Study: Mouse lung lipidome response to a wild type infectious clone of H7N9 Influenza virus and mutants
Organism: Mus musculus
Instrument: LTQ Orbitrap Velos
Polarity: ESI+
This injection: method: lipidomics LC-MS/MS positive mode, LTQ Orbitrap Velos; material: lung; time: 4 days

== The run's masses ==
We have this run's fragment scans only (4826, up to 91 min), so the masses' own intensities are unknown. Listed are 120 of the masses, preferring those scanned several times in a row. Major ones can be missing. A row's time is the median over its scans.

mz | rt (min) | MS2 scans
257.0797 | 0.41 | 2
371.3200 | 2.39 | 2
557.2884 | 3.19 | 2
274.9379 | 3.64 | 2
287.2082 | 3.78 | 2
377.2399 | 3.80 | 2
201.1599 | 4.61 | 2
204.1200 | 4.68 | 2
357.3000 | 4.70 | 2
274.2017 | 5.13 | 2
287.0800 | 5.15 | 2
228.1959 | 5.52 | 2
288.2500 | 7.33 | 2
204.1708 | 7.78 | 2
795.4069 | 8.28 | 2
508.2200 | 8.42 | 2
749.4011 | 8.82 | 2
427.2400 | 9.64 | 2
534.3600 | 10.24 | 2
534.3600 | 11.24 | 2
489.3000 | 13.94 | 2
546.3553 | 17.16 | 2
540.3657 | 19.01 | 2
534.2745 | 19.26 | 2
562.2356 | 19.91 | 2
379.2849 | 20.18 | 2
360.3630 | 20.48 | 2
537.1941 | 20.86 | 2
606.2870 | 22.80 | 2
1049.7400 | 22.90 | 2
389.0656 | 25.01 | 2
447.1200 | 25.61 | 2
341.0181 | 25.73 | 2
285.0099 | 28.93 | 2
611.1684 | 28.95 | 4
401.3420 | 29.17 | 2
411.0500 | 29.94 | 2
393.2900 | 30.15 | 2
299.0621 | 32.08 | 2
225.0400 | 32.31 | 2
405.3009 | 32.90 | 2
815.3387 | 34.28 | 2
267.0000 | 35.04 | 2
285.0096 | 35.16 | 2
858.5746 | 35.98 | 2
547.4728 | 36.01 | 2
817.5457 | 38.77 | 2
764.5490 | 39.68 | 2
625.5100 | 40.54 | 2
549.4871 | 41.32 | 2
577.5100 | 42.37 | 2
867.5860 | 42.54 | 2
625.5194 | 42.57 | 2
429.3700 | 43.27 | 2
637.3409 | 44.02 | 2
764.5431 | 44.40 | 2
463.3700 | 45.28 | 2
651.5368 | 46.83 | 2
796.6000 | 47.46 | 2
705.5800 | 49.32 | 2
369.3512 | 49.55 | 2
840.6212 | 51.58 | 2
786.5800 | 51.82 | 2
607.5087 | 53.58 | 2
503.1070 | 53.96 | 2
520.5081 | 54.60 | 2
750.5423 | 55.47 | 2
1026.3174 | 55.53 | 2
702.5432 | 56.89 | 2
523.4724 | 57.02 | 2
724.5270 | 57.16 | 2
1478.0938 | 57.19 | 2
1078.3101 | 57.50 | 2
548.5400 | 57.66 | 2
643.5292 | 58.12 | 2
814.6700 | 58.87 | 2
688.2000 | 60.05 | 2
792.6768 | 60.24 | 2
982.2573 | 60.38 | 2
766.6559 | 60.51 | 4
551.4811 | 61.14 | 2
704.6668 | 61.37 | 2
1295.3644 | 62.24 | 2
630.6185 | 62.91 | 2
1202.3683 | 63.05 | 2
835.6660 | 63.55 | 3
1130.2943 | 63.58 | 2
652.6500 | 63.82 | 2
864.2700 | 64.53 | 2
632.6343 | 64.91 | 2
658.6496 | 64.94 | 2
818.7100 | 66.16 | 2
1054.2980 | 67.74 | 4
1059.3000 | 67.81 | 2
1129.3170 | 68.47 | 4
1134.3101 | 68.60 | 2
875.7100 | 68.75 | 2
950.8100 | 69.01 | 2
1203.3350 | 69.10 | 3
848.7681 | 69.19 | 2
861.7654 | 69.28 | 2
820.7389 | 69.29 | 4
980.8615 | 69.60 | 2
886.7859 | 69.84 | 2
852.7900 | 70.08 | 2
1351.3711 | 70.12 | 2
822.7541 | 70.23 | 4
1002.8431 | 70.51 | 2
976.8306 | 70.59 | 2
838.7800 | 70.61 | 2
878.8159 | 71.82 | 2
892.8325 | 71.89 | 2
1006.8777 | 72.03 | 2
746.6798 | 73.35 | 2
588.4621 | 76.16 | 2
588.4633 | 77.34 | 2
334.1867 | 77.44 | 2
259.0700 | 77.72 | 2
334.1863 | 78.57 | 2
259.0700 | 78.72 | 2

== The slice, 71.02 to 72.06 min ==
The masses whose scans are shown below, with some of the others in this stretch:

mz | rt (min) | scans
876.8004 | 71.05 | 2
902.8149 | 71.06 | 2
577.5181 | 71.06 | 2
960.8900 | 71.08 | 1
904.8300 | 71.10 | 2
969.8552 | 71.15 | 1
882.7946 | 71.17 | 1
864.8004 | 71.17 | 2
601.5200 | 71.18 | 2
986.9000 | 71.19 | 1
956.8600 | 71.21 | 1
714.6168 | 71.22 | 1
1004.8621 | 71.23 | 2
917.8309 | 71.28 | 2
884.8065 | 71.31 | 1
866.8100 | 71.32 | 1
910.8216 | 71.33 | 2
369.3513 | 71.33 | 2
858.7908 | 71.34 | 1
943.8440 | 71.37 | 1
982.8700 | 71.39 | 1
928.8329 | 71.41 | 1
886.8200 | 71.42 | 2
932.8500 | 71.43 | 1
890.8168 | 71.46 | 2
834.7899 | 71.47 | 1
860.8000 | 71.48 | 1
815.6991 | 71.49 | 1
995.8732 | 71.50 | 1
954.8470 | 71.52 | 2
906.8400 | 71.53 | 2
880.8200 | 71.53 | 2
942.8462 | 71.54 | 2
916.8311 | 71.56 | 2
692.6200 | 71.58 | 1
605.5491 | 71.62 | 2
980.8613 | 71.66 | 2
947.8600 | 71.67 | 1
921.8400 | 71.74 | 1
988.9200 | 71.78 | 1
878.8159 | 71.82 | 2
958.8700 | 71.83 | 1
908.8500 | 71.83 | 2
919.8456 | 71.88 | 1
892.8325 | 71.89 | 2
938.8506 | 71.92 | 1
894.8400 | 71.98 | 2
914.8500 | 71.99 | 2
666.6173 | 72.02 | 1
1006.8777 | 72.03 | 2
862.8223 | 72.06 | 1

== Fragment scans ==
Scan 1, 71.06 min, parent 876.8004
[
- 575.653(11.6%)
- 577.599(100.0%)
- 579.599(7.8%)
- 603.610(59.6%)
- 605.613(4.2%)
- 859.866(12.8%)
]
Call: Ion formula C55H106NO6+; adduct and structure open. This scan alone may not settle the call.

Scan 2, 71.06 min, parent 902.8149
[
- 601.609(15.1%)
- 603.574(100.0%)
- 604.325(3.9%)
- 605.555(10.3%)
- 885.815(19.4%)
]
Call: Tentative composition C57H108NO6+.
Peaks: 885.815 C57H107NO5+•; 603.574 C40H75O3+

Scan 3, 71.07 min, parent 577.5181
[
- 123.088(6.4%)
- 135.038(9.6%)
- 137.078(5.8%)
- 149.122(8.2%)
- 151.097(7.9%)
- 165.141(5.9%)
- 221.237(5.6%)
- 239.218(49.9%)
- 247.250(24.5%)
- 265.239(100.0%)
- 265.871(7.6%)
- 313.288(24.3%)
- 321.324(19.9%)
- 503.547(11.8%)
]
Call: Ion formula C37H69O4+; adduct and structure open. This scan alone may not settle the call.

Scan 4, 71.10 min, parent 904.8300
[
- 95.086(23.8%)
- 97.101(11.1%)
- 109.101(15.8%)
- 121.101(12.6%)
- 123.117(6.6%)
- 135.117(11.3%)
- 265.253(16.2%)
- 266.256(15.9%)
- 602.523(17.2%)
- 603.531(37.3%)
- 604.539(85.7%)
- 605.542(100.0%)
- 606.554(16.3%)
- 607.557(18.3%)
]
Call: Tentative composition C57H110NO6+. This scan alone may not settle the call.

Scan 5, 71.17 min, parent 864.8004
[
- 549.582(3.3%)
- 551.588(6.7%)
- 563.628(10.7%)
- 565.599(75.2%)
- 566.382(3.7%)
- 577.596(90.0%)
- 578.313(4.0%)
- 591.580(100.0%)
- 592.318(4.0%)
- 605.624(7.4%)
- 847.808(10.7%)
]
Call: Tentative composition C54H106NO6+.

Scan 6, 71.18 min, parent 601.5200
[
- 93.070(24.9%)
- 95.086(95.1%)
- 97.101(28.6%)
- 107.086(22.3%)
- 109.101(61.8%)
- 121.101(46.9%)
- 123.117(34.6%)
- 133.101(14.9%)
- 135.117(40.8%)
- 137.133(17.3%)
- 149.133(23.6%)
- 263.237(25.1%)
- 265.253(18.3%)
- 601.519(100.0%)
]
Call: C39H69O4+; most likely C39H70O5 as [M+H-H2O]+. No structure assigned.
Peaks: 601.519 C39H69O4+ (precursor); 265.253 C18H33O+; 263.237 C18H31O+; 149.133 C11H17+; 137.133 C10H17+; 135.117 C10H15+; 133.101 C10H13+; 123.117 C9H15+; 121.101 C9H13+; 109.101 C8H13+; 107.086 C8H11+; 97.101 C7H13+; 95.086 C7H11+; 93.070 C7H9+

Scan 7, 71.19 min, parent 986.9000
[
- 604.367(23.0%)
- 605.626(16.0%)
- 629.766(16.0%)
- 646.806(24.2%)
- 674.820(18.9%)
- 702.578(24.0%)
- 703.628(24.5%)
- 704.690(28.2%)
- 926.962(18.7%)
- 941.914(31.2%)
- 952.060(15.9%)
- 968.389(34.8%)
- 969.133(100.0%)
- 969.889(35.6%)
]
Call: Tentative composition C63H118NO6+. What was isolated is the M+2 isotope of that ion.

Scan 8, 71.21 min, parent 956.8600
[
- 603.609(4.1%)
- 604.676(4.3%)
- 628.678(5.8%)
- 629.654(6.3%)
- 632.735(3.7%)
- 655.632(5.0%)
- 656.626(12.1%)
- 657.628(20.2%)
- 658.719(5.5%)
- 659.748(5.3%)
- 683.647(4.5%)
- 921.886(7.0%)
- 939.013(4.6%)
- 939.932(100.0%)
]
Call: Tentative composition C61H114NO6+. This scan alone may not settle the call. Much of the strong signal is not assigned to this ion.

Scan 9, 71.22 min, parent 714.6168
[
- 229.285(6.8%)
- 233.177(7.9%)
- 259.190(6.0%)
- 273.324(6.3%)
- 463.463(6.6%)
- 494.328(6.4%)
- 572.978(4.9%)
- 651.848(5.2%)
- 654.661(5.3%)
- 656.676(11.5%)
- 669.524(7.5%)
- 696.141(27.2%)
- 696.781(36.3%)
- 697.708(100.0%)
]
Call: Tentative composition C49H80NO2+. This scan alone may not settle the call. Much of the strong signal is not assigned to this ion.

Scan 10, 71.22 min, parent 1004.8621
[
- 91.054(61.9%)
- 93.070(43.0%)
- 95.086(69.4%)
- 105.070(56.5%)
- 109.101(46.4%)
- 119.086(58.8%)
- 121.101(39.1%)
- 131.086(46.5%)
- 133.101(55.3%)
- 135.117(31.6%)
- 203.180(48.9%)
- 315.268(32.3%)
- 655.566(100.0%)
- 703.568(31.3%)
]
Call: [M+NH4]+ of TG 62:8, C65H110O6 (rule-based lipid annotation).
Peaks: 703.568 C47H75O4+; 655.566 C43H75O4+; 315.268 C22H35O+; 203.180 C15H23+; 135.117 C10H15+; 133.101 C10H13+; 131.086 C10H11+; 121.101 C9H13+; 119.086 C9H11+; 109.101 C8H13+; 105.070 C8H9+; 95.086 C7H11+; 93.070 C7H9+; 91.054 C7H7+

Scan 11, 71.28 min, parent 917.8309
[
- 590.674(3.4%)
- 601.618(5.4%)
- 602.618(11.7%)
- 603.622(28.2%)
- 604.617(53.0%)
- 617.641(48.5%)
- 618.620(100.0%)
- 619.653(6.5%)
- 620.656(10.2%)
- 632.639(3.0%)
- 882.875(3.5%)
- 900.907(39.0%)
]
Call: Tentative composition C58H110NO6+. What was isolated is the M+1 isotope of that ion.

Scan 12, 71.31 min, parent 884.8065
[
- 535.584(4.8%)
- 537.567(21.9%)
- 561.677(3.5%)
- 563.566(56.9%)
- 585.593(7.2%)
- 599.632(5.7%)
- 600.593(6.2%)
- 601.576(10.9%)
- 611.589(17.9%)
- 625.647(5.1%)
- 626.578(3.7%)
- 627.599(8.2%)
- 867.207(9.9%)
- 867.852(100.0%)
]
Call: Tentative composition C57H106NO5+. This scan alone may not settle the call.

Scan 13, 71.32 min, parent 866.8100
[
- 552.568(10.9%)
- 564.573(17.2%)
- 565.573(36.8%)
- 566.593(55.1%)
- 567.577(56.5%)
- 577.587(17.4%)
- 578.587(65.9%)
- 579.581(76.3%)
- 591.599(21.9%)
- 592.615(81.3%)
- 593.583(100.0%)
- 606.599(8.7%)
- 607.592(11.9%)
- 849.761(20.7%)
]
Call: Tentative composition C54H106NO6+. What was isolated is the M+2 isotope of that ion.

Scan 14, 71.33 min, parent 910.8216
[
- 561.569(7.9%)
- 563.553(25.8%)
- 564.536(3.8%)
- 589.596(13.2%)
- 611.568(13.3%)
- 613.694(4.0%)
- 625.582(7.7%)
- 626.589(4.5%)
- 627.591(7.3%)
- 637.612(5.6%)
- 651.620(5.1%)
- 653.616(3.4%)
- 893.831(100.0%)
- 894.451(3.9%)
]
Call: Tentative composition C59H108NO5+. This scan alone may not settle the call.

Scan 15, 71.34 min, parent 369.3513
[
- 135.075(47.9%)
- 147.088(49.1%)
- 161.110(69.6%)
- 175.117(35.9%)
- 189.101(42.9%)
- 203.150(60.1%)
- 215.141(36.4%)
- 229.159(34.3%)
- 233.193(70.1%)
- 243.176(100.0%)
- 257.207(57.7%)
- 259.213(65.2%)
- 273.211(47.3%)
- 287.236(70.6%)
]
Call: Ion formula C27H45+; adduct and structure open. This scan alone may not settle the call. Much of the strong signal is not assigned to this ion.

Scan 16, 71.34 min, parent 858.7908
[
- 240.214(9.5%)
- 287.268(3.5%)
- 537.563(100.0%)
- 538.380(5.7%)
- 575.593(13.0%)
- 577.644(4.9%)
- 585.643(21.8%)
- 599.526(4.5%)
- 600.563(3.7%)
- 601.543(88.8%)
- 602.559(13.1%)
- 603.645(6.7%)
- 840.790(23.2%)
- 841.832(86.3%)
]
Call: Tentative composition C55H104NO5+.
Candidates for C55H103NO5 [M+H]+, with the chance of each: 5% CCCCCC=CCC=CCCCCCCCCCCCC(=O)OCCCCCCCCCCCCCCCCC(=O)NC(CO)C(O)C=CCCCCCCCCCCC; 4% CCCCCCC=CCC=CCCCCCCCCCC(=O)OCCCCCCCCCCCCCCCCCCCC(=O)NC(CO)C(O)C=CCCCCCCCCC; 3% CCCCCC=CCC=CCCCCCCCCCCCC(=O)OCCCCCCCCCCCCCCCCCCC(=O)NC(CO)C(O)C=CCCCCCCCCC; 88% none of these
Peaks: 603.645 C42H83O+; 601.543 C39H71NO3+•; 537.563 C36H73O2+

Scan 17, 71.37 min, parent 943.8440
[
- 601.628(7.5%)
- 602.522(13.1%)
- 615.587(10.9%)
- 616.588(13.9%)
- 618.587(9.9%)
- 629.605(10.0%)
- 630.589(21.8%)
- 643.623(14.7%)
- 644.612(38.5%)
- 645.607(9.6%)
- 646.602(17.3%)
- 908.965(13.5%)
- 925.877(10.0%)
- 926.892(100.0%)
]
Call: Tentative composition C59H111N2O6+. Another ion of the same compound would help confirm this.

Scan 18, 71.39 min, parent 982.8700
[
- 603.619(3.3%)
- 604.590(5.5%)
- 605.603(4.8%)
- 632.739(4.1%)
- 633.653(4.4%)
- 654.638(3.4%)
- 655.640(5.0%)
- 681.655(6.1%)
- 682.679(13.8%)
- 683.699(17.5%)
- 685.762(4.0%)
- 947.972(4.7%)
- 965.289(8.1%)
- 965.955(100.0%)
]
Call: Ion formula C63H114NO6+; adduct and structure open. What was isolated is the M+2 isotope of that ion.

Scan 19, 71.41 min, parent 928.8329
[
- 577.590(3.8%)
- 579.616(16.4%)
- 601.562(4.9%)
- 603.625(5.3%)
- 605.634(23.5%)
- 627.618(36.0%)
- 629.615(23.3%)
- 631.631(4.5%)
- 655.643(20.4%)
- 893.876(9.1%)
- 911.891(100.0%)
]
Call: Ion formula C59H110NO6+; adduct and structure open.

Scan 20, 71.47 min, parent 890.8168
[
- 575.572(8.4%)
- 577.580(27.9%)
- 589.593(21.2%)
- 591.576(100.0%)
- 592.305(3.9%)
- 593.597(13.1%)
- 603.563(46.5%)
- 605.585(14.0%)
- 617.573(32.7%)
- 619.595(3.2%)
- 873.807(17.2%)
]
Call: Tentative composition C56H108NO6+. This scan alone may not settle the call.

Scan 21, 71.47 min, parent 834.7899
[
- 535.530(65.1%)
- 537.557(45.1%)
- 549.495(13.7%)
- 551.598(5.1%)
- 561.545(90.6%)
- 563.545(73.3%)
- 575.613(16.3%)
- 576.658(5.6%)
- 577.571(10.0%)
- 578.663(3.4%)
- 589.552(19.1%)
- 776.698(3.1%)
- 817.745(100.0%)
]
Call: Tentative composition C53H104NO5+.

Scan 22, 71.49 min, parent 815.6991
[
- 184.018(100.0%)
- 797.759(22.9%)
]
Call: Tentative composition C47H96N2O6P+. This scan alone may not settle the call.

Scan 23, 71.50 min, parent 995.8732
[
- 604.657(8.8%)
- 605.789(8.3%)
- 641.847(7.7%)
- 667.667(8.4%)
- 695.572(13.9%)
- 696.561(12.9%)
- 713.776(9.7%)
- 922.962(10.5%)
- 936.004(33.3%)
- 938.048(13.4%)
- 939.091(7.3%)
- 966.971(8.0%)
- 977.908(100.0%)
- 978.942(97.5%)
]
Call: Tentative composition C63H115N2O6+. Another ion of the same compound would help confirm this.

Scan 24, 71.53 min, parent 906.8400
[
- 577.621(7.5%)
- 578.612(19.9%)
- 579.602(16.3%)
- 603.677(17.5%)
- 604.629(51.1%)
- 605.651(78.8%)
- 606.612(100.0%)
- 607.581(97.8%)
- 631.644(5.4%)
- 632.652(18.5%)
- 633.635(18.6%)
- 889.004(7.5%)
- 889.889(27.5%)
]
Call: Tentative composition C57H110NO6+. What was isolated is the M+2 isotope of that ion.

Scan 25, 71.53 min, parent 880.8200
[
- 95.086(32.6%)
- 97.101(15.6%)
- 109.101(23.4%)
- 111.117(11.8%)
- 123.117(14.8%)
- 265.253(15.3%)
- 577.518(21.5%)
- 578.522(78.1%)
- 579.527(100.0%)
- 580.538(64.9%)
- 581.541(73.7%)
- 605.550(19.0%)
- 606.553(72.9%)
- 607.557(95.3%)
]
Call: Low-mass fragments fit 123.117 C9H15+, 111.117 C8H15+, 109.101 C8H13+, 97.101 C7H13+, 95.086 C7H11+. No formula scored well. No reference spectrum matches.

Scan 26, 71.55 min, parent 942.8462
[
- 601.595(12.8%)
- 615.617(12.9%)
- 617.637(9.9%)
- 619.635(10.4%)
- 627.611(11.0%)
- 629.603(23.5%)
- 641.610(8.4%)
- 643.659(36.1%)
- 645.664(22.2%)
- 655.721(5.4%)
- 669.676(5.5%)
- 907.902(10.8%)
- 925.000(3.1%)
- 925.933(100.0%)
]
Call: Tentative composition C60H112NO6+.

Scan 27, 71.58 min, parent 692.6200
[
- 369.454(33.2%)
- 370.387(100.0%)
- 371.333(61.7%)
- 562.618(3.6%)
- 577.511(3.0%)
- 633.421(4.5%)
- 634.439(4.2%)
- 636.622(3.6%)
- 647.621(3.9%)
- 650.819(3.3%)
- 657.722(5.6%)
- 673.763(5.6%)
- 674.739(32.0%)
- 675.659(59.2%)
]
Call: Tentative composition C43H82NO5+. Much of the strong signal is not assigned to this ion.

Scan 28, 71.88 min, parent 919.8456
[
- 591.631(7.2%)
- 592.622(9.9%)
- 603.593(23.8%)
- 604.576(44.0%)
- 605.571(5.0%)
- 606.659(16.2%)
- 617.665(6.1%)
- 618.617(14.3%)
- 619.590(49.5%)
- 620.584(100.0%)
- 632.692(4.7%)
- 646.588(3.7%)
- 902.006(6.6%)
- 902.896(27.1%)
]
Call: Ion formula C57H111N2O6+; adduct and structure open. Another ion of the same compound would help confirm this.
Peaks: 618.617 C41H80NO2+; 606.659 C41H84NO+

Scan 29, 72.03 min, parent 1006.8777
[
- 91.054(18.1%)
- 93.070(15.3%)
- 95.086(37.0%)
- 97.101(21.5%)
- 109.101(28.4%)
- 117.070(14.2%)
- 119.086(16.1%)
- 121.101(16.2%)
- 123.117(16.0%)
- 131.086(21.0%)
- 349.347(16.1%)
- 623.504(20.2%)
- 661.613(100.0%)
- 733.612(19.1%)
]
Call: [M+NH4]+ of TG 62:7, C65H112O6 (rule-based lipid annotation).
Peaks: 733.612 C49H81O4+; 661.613 C43H81O4+; 623.504 C41H67O4+; 349.347 C24H45O+; 131.086 C10H11+; 123.117 C9H15+; 121.101 C9H13+; 119.086 C9H11+; 117.070 C9H9+; 109.101 C8H13+; 97.101 C7H13+; 95.086 C7H11+; 93.070 C7H9+; 91.054 C7H7+

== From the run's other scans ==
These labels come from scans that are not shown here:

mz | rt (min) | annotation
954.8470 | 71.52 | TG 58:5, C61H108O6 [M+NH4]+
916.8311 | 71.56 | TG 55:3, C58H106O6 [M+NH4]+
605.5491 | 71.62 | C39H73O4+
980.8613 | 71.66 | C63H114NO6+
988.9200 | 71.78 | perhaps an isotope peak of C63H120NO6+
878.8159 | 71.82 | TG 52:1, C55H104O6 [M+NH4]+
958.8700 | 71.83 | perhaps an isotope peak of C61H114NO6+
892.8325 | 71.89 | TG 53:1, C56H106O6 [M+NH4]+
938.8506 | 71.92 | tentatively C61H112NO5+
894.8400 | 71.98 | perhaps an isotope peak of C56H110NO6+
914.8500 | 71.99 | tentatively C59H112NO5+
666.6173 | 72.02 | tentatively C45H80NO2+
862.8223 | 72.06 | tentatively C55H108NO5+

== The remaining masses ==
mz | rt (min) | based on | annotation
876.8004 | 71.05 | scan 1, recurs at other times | probably C55H106NO6+ (perhaps background, or a peak's tail)
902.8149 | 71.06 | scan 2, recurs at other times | tentatively C57H108NO6+ (perhaps background, or a peak's tail)
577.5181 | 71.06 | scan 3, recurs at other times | probably C37H69O4+ (perhaps background, or a peak's tail)
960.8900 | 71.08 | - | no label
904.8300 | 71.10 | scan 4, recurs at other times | tentatively C57H110NO6+ (perhaps background, or a peak's tail)
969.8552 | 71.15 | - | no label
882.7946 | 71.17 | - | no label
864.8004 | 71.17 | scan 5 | tentatively C54H106NO6+
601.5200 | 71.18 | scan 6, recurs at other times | probably C39H70O5 [M+H-H2O]+ (perhaps background, or a peak's tail)
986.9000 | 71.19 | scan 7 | perhaps an isotope peak of C63H118NO6+
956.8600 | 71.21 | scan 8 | tentatively C61H114NO6+ (the spectrum may be mixed)
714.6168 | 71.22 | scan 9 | tentatively C49H80NO2+ (the spectrum may be mixed)
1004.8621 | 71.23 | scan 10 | TG 62:8, C65H110O6 [M+NH4]+
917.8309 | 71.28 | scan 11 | perhaps an isotope peak of C58H110NO6+
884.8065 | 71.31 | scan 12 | tentatively C57H106NO5+
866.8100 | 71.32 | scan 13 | perhaps an isotope peak of C54H106NO6+
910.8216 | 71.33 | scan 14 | tentatively C59H108NO5+
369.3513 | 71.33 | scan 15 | probably C27H45+ (the spectrum may be mixed)
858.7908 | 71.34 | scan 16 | tentatively C55H104NO5+
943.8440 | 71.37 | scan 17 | tentatively C59H111N2O6+
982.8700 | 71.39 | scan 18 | perhaps an isotope peak of C63H114NO6+
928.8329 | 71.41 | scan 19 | probably C59H110NO6+
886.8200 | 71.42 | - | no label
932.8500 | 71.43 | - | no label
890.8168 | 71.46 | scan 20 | tentatively C56H108NO6+
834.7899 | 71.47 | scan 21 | tentatively C53H104NO5+
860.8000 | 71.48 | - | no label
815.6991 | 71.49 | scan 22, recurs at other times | tentatively C47H96N2O6P+ (perhaps background, or a peak's tail)
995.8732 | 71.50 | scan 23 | tentatively C63H115N2O6+
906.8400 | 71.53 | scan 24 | perhaps an isotope peak of C57H110NO6+
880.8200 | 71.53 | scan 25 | no label
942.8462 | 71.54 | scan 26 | tentatively C60H112NO6+
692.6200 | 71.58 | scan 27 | tentatively C43H82NO5+ (the spectrum may be mixed)
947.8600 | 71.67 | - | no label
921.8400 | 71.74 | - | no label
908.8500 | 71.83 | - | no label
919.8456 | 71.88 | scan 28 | probably C57H111N2O6+
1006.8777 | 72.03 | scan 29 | TG 62:7, C65H112O6 [M+NH4]+